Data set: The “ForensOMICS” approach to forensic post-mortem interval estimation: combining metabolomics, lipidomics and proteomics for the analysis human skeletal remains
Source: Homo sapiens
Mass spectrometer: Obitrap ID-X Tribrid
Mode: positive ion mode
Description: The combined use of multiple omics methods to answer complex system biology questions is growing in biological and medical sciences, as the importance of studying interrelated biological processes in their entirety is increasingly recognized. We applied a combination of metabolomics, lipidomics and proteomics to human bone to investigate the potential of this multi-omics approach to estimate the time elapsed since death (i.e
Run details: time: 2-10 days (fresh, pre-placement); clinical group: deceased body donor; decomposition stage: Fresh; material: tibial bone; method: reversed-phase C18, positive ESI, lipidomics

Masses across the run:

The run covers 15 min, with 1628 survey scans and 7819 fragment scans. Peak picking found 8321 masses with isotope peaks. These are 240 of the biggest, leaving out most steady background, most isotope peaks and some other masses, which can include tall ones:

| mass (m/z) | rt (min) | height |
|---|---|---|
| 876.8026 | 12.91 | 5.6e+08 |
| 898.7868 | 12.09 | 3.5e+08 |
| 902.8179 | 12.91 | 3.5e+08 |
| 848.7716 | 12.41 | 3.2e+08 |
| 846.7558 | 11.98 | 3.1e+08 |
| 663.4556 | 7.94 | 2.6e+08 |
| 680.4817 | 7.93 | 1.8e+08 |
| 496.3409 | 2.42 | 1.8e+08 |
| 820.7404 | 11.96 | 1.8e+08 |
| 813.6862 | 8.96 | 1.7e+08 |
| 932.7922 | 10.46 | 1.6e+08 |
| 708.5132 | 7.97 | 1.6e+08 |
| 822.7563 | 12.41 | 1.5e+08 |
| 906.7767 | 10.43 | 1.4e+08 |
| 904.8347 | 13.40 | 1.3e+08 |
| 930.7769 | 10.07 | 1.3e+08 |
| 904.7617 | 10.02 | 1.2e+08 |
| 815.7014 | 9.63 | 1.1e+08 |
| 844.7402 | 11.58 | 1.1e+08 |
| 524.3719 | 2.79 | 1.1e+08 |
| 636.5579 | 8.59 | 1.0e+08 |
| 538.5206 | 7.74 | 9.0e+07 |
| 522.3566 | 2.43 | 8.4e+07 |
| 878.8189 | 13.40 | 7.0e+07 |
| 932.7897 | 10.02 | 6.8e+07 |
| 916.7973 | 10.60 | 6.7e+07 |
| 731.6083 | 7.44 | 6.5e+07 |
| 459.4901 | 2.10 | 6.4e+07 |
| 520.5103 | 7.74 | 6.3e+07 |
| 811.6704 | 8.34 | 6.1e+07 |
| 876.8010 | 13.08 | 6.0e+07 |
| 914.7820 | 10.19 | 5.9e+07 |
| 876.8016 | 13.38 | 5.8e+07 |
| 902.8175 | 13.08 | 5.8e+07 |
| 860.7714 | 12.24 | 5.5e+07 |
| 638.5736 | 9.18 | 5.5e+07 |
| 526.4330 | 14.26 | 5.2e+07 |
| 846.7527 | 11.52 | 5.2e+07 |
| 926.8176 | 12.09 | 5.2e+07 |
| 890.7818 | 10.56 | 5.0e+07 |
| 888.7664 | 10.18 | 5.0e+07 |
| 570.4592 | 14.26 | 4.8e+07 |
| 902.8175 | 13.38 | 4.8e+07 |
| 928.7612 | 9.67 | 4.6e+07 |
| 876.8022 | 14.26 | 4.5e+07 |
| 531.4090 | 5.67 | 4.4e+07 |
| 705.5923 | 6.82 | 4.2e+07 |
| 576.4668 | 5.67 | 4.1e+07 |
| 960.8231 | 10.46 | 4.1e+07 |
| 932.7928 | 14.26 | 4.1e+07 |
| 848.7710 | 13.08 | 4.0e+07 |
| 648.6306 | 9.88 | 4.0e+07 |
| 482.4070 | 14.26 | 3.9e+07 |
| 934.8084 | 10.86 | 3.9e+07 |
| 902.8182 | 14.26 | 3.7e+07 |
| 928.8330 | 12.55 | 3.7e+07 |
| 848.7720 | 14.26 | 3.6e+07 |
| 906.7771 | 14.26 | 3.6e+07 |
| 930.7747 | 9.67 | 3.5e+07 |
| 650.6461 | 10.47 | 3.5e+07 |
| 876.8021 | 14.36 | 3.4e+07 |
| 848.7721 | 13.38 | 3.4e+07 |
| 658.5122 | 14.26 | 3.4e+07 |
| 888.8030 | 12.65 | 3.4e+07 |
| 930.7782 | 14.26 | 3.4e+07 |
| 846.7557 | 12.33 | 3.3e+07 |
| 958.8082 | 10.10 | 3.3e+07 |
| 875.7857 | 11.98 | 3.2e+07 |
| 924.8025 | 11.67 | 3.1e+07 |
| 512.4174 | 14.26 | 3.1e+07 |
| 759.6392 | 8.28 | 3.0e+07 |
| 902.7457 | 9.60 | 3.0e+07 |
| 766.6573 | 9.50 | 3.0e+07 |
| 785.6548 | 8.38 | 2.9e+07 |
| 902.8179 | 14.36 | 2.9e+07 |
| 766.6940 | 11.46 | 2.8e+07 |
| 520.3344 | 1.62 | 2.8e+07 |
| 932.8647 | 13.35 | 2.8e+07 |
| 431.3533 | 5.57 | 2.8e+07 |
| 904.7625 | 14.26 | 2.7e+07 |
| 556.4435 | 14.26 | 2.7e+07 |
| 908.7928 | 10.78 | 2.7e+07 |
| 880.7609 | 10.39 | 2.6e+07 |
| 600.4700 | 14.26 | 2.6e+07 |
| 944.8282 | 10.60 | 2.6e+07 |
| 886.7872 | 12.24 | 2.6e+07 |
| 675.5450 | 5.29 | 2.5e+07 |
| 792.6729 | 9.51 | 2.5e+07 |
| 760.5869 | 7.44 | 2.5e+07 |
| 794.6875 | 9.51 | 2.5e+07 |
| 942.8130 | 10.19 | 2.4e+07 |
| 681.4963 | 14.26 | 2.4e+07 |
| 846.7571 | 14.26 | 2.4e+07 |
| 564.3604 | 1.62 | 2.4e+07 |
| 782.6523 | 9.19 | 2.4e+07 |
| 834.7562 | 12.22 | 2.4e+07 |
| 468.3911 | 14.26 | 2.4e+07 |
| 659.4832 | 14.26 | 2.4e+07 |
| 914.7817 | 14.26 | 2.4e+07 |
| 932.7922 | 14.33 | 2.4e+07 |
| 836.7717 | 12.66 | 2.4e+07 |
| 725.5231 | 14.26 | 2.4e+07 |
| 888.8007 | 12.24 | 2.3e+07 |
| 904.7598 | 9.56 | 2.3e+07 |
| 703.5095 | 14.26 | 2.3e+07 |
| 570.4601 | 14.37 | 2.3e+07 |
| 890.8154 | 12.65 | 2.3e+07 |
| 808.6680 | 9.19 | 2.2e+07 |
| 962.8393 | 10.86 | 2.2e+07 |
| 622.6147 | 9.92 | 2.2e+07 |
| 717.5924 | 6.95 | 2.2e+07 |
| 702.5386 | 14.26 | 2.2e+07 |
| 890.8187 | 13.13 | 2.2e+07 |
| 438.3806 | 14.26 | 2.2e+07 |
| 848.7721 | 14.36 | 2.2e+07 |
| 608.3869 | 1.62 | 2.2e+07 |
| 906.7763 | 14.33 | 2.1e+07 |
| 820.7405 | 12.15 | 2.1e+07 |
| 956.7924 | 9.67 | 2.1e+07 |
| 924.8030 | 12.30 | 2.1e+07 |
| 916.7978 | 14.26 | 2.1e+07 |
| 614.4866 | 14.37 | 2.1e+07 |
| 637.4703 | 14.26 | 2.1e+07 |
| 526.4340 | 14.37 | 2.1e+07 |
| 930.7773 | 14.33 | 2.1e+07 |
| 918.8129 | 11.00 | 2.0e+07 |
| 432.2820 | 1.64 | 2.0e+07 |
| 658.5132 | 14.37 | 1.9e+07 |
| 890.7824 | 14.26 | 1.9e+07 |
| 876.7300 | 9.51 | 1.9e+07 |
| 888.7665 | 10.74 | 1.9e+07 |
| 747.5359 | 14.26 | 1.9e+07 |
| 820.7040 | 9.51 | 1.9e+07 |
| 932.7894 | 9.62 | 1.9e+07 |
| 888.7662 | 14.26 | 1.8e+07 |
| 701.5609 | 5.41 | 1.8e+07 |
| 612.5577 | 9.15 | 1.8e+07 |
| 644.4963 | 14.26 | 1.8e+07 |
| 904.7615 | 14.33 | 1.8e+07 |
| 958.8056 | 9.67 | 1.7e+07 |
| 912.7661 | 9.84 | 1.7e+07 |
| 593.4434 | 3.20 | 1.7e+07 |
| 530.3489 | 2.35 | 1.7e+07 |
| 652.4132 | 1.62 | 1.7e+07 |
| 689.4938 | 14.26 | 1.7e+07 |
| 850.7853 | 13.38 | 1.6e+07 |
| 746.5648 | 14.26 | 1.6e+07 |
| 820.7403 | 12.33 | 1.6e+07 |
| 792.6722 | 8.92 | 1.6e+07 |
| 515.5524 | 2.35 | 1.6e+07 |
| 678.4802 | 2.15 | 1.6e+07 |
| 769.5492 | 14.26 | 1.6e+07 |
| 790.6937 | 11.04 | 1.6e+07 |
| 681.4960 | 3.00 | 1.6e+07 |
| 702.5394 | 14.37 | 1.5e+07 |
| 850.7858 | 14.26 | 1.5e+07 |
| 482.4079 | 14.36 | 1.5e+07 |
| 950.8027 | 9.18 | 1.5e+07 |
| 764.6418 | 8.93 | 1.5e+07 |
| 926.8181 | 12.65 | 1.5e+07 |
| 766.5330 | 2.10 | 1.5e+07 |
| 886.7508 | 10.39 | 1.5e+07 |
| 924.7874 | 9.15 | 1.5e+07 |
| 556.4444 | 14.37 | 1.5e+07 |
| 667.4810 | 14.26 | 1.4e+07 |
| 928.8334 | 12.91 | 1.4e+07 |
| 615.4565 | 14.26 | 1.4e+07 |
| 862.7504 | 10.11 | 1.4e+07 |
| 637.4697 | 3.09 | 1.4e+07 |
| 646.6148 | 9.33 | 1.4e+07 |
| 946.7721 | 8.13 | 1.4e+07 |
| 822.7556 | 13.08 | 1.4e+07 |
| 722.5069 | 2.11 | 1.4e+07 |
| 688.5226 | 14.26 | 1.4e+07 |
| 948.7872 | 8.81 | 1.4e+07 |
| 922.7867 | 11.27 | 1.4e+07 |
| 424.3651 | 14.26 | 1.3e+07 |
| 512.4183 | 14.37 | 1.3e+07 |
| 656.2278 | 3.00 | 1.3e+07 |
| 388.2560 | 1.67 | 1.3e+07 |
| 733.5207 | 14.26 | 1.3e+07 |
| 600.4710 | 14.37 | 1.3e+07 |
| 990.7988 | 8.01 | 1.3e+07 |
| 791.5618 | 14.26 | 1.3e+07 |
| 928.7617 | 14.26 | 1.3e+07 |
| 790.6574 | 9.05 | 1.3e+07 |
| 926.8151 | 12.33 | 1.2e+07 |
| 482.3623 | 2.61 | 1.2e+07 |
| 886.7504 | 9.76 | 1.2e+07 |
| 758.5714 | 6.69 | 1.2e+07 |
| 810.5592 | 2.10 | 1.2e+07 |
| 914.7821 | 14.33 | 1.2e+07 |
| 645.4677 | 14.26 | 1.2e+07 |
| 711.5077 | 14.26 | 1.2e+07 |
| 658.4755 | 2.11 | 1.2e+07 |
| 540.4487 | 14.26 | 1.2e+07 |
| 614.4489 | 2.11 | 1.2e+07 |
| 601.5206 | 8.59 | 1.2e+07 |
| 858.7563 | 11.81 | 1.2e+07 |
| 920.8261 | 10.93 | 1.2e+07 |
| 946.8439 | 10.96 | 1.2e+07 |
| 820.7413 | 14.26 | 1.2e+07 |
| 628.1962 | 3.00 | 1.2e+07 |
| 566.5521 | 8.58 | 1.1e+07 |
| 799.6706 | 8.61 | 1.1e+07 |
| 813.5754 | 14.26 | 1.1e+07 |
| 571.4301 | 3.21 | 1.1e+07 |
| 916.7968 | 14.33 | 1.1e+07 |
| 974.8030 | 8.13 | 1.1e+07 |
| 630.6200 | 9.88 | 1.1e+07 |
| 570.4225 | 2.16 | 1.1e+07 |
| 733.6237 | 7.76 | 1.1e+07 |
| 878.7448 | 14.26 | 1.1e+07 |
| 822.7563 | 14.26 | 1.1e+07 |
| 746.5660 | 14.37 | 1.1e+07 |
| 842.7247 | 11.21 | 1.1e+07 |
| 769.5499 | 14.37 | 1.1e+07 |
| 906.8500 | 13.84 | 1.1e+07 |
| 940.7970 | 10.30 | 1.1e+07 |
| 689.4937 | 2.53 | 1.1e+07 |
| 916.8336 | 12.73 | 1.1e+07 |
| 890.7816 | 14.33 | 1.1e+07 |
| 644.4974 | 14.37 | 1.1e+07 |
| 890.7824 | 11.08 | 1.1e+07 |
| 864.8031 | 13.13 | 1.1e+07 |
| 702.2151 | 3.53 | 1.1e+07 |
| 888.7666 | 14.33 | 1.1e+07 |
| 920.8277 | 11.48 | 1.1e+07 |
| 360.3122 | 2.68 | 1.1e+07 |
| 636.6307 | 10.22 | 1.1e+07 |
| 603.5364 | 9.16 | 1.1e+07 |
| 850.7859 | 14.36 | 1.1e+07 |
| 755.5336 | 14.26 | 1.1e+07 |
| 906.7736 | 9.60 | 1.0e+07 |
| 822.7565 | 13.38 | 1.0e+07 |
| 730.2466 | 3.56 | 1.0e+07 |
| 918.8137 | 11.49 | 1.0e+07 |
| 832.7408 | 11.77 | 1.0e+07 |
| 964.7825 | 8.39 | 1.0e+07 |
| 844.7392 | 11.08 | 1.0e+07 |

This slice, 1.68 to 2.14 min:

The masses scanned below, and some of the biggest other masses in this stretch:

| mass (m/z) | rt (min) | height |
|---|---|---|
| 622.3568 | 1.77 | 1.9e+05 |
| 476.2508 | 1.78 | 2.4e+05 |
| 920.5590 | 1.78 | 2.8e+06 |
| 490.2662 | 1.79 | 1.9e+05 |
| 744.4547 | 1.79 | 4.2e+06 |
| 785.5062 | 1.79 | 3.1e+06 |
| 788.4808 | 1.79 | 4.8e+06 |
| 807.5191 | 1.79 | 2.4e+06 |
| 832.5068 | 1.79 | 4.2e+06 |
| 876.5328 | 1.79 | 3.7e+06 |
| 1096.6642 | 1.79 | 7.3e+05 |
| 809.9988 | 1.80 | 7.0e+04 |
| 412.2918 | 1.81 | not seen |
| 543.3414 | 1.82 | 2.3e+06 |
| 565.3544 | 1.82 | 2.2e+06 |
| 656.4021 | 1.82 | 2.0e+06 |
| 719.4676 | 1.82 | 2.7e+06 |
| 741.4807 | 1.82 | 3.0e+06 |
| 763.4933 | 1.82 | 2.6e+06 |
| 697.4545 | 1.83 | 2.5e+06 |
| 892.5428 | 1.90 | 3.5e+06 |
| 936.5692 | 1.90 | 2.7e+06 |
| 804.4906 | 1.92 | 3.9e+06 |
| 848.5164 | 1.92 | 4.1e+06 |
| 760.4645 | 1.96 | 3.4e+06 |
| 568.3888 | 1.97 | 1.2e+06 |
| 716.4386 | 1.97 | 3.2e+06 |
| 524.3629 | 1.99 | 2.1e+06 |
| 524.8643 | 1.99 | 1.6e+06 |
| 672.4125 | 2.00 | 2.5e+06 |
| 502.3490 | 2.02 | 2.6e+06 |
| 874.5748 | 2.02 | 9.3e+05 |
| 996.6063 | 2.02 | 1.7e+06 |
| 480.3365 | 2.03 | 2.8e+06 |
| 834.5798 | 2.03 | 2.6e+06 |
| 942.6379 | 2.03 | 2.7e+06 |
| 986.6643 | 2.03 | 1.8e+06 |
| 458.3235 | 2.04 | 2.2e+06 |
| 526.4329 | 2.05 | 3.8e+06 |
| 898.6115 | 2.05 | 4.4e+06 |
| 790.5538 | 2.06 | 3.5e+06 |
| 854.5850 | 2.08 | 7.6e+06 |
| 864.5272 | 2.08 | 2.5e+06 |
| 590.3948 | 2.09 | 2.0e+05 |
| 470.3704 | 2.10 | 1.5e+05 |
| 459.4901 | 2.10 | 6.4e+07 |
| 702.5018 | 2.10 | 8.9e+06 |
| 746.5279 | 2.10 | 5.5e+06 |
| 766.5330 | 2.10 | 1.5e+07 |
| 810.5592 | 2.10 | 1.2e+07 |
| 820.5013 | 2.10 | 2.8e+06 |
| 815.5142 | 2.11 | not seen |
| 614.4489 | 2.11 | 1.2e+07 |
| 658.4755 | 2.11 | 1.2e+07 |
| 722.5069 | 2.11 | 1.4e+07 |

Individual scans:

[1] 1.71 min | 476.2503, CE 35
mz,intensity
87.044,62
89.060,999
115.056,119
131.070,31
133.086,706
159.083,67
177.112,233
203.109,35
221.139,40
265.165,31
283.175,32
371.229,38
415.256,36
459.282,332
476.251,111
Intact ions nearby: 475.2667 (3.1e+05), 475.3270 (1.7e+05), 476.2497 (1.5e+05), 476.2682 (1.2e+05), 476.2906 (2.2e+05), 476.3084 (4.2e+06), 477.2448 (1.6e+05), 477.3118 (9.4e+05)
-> Small ions: 89.060 C4H9O2+, 87.044 C4H7O2+. Often a marker: 89.060 (polyethylene glycol unit); isomers are possible. No confident formula. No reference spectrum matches. The spectrum may be mixed.

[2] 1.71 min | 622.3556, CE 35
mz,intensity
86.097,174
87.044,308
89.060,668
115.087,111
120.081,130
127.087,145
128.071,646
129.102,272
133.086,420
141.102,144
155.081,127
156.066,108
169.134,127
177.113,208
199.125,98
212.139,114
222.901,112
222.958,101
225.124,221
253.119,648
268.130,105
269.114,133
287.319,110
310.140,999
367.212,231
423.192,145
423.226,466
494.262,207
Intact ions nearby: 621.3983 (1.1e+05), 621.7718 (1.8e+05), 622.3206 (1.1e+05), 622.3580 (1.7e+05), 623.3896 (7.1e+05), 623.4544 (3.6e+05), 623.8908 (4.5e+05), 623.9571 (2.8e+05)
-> Tentative formulas, best first: C28H52N3O12+, score 0.55. Assuming C28H52N3O12+: fragment formulas: 494.262 C22H40NO11+, 367.212 C20H31O6+, 310.140 C14H20N3O5+, 269.114 C12H17N2O5+, 268.130 C12H18N3O4+, 253.119 C12H17N2O4+, 225.124 C11H17N2O3+, 212.139 C10H18N3O2+, 177.113 C8H17O4+, 169.134 C9H17N2O+, 156.066 C7H10NO3+, 155.081 C7H11N2O2+, 141.102 C7H13N2O+, 129.102 C6H13N2O+, 128.071 C6H10NO2+, 127.087 C6H11N2O+, 120.081 C8H10N+, 115.087 C5H11N2O+, 89.060 C4H9O2+, 87.044 C4H7O2+, 86.097 C5H12N+. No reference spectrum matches. The spectrum may be mixed.

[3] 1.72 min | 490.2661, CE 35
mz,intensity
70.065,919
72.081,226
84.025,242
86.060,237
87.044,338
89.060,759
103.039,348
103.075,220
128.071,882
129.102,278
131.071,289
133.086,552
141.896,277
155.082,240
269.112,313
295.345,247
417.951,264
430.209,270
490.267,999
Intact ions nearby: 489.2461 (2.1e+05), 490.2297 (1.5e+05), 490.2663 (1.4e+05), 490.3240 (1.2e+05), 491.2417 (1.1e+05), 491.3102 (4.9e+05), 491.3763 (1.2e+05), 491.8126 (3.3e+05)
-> Tentative composition C24H36N5O6+. A better scan would help confirm this. The spectrum may be mixed.
Peaks: 70.065 C4H8N+; 72.081 C4H10N+; 86.060 C4H8NO+; 87.044 C4H7O2+; 103.039 C4H7O3+; 103.075 C5H11O2+; 128.071 C6H10NO2+; 129.102 C6H13N2O+; 131.071 C6H11O3+; 155.082 C7H11N2O2+; 269.112 C10H15N5O4+•; 430.209 C21H28N5O5+ loss of C3H8O; 490.267 C24H36N5O6+ precursor

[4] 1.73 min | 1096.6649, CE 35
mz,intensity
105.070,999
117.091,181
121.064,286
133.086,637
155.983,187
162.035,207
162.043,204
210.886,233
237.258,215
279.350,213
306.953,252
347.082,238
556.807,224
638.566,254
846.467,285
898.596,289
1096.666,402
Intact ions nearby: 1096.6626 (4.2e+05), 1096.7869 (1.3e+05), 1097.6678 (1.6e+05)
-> Small ions: 117.091 C6H13O2+, 105.070 C8H9+. No confident formula. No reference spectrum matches.

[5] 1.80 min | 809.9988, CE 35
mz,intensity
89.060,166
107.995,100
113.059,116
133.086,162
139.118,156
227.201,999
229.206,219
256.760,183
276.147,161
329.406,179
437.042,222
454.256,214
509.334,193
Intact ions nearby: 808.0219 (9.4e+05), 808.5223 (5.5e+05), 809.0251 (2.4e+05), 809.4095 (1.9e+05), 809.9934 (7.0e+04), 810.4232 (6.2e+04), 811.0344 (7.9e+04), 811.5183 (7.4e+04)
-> Small ions: 113.059 C6H9O2+, 89.060 C4H9O2+. Often a marker: 89.060 (polyethylene glycol unit); isomers are possible. No confident formula. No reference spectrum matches. The spectrum may be mixed.

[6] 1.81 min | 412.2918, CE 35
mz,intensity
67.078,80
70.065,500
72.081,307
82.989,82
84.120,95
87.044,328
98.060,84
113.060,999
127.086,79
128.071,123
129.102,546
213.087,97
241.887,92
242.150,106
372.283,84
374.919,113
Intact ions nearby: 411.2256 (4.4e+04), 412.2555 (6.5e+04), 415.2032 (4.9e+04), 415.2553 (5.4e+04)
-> Small ions: 129.102 C6H13N2O+, 128.071 C6H10NO2+, 127.086 C6H11N2O+, 113.060 C6H9O2+, 98.060 C5H8NO+, 87.044 C4H7O2+, 72.081 C4H10N+, 70.065 C4H8N+. Often a marker: 70.065 (proline immonium); isomers are possible. No confident formula. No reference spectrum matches.

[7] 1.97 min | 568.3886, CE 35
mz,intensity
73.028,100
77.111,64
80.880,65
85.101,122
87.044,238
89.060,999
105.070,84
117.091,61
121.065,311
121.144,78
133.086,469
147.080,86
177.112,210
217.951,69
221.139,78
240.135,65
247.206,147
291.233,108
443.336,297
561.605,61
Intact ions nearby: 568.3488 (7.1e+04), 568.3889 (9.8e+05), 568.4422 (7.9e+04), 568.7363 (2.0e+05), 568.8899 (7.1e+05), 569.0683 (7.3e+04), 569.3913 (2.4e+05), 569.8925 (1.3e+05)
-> Small ions: 121.065 C8H9O+, 117.091 C6H13O2+, 105.070 C8H9+, 89.060 C4H9O2+, 87.044 C4H7O2+, 85.101 C6H13+, 73.028 C3H5O2+. Often a marker: 89.060 (polyethylene glycol unit); isomers are possible. Tentative formulas, best first: C28H60NO6P2+, score 0.13. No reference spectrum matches. The spectrum may be mixed.

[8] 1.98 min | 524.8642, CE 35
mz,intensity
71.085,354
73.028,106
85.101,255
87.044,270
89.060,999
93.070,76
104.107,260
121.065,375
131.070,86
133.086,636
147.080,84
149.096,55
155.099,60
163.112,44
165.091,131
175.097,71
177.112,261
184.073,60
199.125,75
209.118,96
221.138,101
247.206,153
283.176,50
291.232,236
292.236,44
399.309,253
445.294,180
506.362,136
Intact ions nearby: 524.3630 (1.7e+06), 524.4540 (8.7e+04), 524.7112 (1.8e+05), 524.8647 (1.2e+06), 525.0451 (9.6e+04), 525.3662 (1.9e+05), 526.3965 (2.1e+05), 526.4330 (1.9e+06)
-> Small ions: 149.096 C10H13O+, 131.070 C6H11O3+, 121.065 C8H9O+, 104.107 C5H14NO+, 93.070 C7H9+, 89.060 C4H9O2+, 87.044 C4H7O2+, 85.101 C6H13+, 73.028 C3H5O2+, 71.085 C5H11+. Often a marker: 104.107 (choline), 89.060 (polyethylene glycol unit); isomers are possible. No confident formula. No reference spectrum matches. The spectrum may be mixed.

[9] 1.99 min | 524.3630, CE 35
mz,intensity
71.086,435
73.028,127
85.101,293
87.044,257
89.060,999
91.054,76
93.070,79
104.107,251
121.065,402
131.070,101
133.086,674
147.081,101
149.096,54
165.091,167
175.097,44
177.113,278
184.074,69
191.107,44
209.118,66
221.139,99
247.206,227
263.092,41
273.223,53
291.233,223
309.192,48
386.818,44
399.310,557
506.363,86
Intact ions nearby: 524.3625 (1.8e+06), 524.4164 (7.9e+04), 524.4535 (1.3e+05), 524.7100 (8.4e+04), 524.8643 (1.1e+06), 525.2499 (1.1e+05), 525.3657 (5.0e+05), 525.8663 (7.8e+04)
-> Tentative formulas, best first: C26H54NO7S+, score 0.62. Assuming C26H54NO7S+: assigned ions: 399.310 C23H43O5+, 309.192 C14H29O7+, 247.206 C17H27O+, 209.118 C12H17O3+, 191.107 C12H15O2+, 175.097 C8H15O4+, 165.091 C10H13O2+, 149.096 C10H13O+, 147.081 C10H11O+, 131.070 C6H11O3+, 121.065 C8H9O+, 93.070 C7H9+, 91.054 C7H7+, 87.044 C4H7O2+, 85.101 C6H13+, 73.028 C3H5O2+, 71.086 C5H11+. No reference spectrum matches.

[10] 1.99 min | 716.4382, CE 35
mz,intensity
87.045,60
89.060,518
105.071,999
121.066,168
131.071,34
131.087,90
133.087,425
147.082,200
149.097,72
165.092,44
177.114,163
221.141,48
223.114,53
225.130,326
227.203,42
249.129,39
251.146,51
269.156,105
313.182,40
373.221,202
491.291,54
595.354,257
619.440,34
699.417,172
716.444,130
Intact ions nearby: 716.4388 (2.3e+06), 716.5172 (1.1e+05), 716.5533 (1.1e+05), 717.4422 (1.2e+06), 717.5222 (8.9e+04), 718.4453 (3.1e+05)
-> Small ions: 89.060 C4H9O2+, 87.045 C4H7O2+. Often a marker: 89.060 (polyethylene glycol unit); isomers are possible. No confident formula. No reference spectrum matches.

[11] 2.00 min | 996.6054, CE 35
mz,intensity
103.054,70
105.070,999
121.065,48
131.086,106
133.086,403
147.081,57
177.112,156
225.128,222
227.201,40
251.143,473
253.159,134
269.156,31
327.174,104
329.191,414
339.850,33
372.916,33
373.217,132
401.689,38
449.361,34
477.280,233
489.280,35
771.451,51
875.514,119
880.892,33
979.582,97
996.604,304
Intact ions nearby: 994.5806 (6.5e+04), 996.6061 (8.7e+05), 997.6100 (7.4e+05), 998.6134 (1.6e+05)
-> Small ions: 131.086 C10H11+, 105.070 C8H9+, 103.054 C8H7+. No confident formula. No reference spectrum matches.

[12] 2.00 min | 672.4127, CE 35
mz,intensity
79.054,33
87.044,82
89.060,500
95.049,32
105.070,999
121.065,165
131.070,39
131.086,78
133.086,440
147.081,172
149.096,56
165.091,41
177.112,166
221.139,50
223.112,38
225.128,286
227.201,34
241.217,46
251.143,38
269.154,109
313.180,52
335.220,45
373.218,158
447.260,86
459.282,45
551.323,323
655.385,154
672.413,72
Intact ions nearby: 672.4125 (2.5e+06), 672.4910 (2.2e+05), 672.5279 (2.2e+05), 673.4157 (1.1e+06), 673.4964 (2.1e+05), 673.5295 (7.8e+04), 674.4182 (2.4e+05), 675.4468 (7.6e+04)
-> Tentative composition C38H58NO9+. A better scan would help confirm this.
Structure candidates for C38H54O9 [M+NH4]+, most likely first: CC(OCCOCCOCCOCCOCCOCCOCCOCCOc1ccc(C(C)c2ccccc2)cc1)c1ccccc1 (in silico) (0.10); none of these (0.90)
Peaks: 87.044 C4H7O2+; 105.070 C8H9+; 121.065 C8H9O+; 131.086 C10H11+; 147.081 C10H11O+; 149.096 C10H13O+; 165.091 C10H13O2+; 225.128 C16H17O+; 241.217 C15H29O2+; 269.154 C18H21O2+; 313.180 C20H25O3+; 447.260 C22H39O9+; 551.323 C30H47O9+; 655.385 C38H55O9+ loss of NH3; 672.413 C38H58NO9+ precursor

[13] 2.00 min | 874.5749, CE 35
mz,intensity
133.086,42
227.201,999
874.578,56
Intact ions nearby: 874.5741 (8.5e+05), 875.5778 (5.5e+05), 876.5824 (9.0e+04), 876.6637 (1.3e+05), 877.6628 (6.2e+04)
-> Tentative composition C42H84NO17+.
Peaks: 227.201 C14H27O2+; 874.578 C42H84NO17+ precursor

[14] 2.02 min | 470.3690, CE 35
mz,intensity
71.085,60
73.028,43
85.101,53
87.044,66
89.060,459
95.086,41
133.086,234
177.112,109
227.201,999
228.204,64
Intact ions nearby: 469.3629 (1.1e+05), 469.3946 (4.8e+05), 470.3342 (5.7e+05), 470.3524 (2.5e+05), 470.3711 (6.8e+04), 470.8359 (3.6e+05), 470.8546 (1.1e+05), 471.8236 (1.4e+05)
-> [M+NH4]+ of C23H48O8; best candidate, uncertain: CCCCCCCCCOCCOCCOCCOCCOCCOCCOCCO. A better scan would help confirm this. The spectrum may be mixed.
Structure candidates for C23H48O8 [M+NH4]+, most likely first: CCCCCCCCCOCCOCCOCCOCCOCCOCCOCCO (0.57); none of these (0.43)
Peaks: 71.085 C5H11+; 73.028 C3H5O2+; 85.101 C6H13+; 87.044 C4H7O2+; 89.060 C4H9O2+; 95.086 C7H11+; 177.112 C8H17O4+; 227.201 C14H27O2+

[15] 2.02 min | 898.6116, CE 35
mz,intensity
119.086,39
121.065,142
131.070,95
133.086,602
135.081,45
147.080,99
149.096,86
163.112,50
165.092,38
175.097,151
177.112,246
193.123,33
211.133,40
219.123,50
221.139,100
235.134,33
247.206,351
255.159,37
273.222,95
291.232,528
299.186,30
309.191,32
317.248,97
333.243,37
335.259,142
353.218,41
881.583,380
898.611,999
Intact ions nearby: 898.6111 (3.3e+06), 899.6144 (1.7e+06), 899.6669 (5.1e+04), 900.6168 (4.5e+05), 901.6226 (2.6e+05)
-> [M+NH4]+ of C45H84O16; a weak lead is CCCCCCCCCc1ccc(OCCOCCOCCOCCOCCOCCOCCOCCOCCOCCOCCOCCOCCOCCOCCO)cc1 or something close to it.
Structure candidates for C45H84O16 [M+NH4]+, most likely first: CCCCCCCCCc1ccc(OCCOCCOCCOCCOCCOCCOCCOCCOCCOCCOCCOCCOCCOCCOCCO)cc1 (0.25); CCCCCC(C)(CC)c1ccc(OCCOCCOCCOCCOCCOCCOCCOCCOCCOCCOCCOCCOCCOCCOCCO)cc1 (0.04); none of these (0.71)
Peaks: 119.086 C9H11+; 121.065 C8H9O+; 131.070 C6H11O3+; 135.081 C9H11O+; 147.080 C10H11O+; 149.096 C10H13O+; 163.112 C11H15O+; 165.092 C10H13O2+; 175.097 C8H15O4+; 177.112 C8H17O4+; 193.123 C12H17O2+; 211.133 C12H19O3+; 219.123 C10H19O5+; 221.139 C10H21O5+; 235.134 C14H19O3+; 247.206 C17H27O+; 255.159 C14H23O4+; 273.222 C19H29O+; 291.232 C19H31O2+; 299.186 C16H27O5+; 309.191 C14H29O7+; 317.248 C21H33O2+; 333.243 C21H33O3+; 335.259 C21H35O3+; 353.218 C16H33O8+; 881.583 C45H85O16+ loss of NH3; 898.611 C45H88NO16+ precursor

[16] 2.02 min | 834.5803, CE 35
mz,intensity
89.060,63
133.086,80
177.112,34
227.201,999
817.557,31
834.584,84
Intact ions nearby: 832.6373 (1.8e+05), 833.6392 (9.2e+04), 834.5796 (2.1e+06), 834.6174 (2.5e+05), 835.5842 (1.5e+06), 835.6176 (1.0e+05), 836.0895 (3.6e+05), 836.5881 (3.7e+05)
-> Likely CCCCCCCCCCCC(=O)OCCOCCOCCOCCOCCOCCOCCOCCOCCOCCOCCOCCOCCOCCO or a close isomer (C40H80O16, [M+NH4]+).
Peaks: 89.060 C4H9O2+; 227.201 C14H27O2+; 834.584 C40H84NO16+ precursor

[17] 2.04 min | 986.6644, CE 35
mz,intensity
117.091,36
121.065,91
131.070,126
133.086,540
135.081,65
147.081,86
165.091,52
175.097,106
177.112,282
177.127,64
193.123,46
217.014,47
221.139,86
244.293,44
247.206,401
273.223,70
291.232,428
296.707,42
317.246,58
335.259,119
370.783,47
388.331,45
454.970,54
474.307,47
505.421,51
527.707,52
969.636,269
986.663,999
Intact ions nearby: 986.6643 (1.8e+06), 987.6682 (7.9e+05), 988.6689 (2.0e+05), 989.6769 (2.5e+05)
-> [M+NH4]+ of C49H92O18; best candidate, uncertain: CCCCCCCCCc1ccc(OCCOCCOCCOCCOCCOCCOCCOCCOCCOCCOCCOCCOCCOCCOCCOCCOCCO)cc1.
Structure candidates for C49H92O18 [M+NH4]+, most likely first: CCCCCCCCCc1ccc(OCCOCCOCCOCCOCCOCCOCCOCCOCCOCCOCCOCCOCCOCCOCCOCCOCCO)cc1 (0.56); none of these (0.44)
Peaks: 117.091 C6H13O2+; 121.065 C8H9O+; 131.070 C6H11O3+; 135.081 C9H11O+; 147.081 C10H11O+; 165.091 C10H13O2+; 175.097 C8H15O4+; 177.112 C8H17O4+; 177.127 C12H17O+; 193.123 C12H17O2+; 221.139 C10H21O5+; 247.206 C17H27O+; 291.232 C19H31O2+; 335.259 C21H35O3+; 474.307 C24H44NO8+; 969.636 C49H93O18+ loss of NH3; 986.663 C49H96NO18+ precursor

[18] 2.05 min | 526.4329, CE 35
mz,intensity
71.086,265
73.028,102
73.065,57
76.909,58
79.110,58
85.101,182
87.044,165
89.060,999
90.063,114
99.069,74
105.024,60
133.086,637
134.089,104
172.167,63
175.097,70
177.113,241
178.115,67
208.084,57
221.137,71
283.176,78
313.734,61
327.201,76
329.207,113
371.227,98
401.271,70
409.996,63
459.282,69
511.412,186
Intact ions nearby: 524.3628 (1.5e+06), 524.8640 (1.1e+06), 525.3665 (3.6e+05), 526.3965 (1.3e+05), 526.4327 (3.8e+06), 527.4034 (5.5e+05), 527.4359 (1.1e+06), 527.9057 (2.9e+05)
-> [M+NH4]+ of C27H56O8; a weak lead is CCCCCCCCCCCCCOCCOCCOCCOCCOCCOCCOCCO or something close to it. Class: Organooxygen compounds.
Peaks: 71.086 C5H11+; 73.028 C3H5O2+; 73.065 C4H9O+; 85.101 C6H13+; 87.044 C4H7O2+; 175.097 C8H15O4+; 283.176 C12H27O7+; 327.201 C14H31O8+

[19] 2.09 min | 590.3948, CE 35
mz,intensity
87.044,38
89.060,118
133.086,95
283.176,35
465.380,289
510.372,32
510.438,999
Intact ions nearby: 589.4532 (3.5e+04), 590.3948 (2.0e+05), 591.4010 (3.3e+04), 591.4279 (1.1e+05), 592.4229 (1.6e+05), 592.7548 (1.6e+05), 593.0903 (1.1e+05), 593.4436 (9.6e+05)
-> Precursor loses SO3 to 510.438. Small ions: 89.060 C4H9O2+. No confident formula. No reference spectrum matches.

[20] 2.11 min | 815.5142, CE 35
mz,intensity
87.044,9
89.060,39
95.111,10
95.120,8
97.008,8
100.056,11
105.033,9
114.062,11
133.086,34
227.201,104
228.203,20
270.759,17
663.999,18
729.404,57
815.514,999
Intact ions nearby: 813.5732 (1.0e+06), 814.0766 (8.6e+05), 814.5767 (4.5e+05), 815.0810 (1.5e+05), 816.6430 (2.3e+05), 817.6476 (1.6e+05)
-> C41H76NaO14+; most likely C41H76O14 as [M+Na]+. No structure assigned. Class: Phenol ethers. This ion alone may not settle the call.
Peaks: 87.044 C4H7O2+; 89.060 C4H9O2+; 227.201 C14H27O2+; 729.404 C35H62NaO14+ loss of C6H14; 815.514 C41H76NaO14+ precursor

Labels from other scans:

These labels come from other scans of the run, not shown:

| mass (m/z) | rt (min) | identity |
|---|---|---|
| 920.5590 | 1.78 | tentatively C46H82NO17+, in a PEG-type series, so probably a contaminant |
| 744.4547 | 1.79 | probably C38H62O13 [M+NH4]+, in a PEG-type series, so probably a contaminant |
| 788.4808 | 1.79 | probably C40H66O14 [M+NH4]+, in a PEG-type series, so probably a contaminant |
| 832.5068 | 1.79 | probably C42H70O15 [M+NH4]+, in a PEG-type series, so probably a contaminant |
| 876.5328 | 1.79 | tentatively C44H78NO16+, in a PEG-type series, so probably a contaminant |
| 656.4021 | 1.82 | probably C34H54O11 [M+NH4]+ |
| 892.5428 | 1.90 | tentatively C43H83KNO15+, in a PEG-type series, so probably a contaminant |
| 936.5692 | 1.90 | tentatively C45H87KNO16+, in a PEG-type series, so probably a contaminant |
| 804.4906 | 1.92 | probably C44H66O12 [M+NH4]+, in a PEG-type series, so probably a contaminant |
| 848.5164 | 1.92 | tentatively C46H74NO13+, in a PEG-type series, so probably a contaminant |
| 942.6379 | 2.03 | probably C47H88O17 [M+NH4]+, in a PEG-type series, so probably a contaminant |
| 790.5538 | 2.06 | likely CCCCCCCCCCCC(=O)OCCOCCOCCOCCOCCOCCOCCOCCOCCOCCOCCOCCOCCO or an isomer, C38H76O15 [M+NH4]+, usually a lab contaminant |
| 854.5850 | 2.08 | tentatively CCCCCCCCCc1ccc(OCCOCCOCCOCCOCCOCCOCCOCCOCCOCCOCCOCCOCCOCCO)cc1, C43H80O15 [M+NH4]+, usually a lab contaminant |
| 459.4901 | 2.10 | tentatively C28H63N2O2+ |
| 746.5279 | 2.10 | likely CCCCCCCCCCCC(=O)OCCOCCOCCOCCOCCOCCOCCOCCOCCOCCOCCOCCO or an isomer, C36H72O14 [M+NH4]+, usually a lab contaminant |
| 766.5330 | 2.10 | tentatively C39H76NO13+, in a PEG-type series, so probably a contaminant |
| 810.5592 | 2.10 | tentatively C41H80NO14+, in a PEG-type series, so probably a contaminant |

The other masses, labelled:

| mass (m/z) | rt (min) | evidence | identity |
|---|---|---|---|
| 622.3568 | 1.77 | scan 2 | unknown |
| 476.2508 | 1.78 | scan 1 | unknown |
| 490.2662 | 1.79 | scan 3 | tentatively C24H36N5O6+ (the spectrum may be mixed) |
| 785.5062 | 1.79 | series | probably an ethoxylated polymer, one of a series with steps of C2H4O |
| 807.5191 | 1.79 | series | probably an ethoxylated polymer, one of a series with steps of C2H4O |
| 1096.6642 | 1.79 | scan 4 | unknown |
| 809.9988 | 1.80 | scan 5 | unknown |
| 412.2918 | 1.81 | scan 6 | unknown |
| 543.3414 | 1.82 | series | probably an ethoxylated polymer, one of a series with steps of C2H4O |
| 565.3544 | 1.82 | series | probably an ethoxylated polymer, one of a series with steps of C2H4O |
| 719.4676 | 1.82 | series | probably an ethoxylated polymer, one of a series with steps of C2H4O |
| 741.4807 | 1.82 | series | probably an ethoxylated polymer, one of a series with steps of C2H4O |
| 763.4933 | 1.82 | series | probably an ethoxylated polymer, one of a series with steps of C2H4O |
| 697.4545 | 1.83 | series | probably an ethoxylated polymer, one of a series with steps of C2H4O |
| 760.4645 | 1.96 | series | probably an ethoxylated polymer, one of a series with steps of C2H4O |
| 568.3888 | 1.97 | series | probably an ethoxylated polymer, one of a series with steps of C2H4O |
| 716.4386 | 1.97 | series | probably an ethoxylated polymer, one of a series with steps of C2H4O |
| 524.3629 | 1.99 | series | probably an ethoxylated polymer, one of a series with steps of C2H4O |
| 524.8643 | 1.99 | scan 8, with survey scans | probably an isotope peak of 524.3629 |
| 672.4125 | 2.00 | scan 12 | tentatively C38H58NO9+, in a PEG-type series, so probably a contaminant |
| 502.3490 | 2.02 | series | probably an ethoxylated polymer, one of a series with steps of C2H4O |
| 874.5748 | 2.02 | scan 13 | tentatively C42H84NO17+ |
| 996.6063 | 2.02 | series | probably an ethoxylated polymer, one of a series with steps of C2H4O |
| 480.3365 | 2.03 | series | probably an ethoxylated polymer, one of a series with steps of C2H4O |
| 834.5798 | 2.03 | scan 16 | likely CCCCCCCCCCCC(=O)OCCOCCOCCOCCOCCOCCOCCOCCOCCOCCOCCOCCOCCOCCO or an isomer, C40H80O16 [M+NH4]+, usually a lab contaminant |
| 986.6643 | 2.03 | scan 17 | tentatively CCCCCCCCCc1ccc(OCCOCCOCCOCCOCCOCCOCCOCCOCCOCCOCCOCCOCCOCCOCCOCCOCCO)cc1, C49H92O18 [M+NH4]+, usually a lab contaminant |
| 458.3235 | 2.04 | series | probably an ethoxylated polymer, one of a series with steps of C2H4O |
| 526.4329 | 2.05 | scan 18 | tentatively CCCCCCCCCCCCCOCCOCCOCCOCCOCCOCCOCCO or an isomer, C27H56O8 [M+NH4]+, usually a lab contaminant |
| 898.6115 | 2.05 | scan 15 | tentatively CCCCCCCCCc1ccc(OCCOCCOCCOCCOCCOCCOCCOCCOCCOCCOCCOCCOCCOCCOCCO)cc1 or an isomer, C45H84O16 [M+NH4]+, usually a lab contaminant |
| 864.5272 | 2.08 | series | probably an ethoxylated polymer, one of a series with steps of C2H4O |
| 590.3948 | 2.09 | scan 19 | unknown |
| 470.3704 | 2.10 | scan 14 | tentatively CCCCCCCCCOCCOCCOCCOCCOCCOCCOCCO, C23H48O8 [M+NH4]+ (the spectrum may be mixed), usually a lab contaminant |
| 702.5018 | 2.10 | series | probably an ethoxylated polymer, one of a series with steps of C2H4O |
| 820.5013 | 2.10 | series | probably an ethoxylated polymer, one of a series with steps of C2H4O |
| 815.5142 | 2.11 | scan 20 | probably C41H76O14 [M+Na]+ (not in the survey scan, so doubtful) |
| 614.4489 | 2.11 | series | probably an ethoxylated polymer, one of a series with steps of C2H4O |
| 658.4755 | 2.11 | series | probably an ethoxylated polymer, one of a series with steps of C2H4O |
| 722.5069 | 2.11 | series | probably an ethoxylated polymer, one of a series with steps of C2H4O |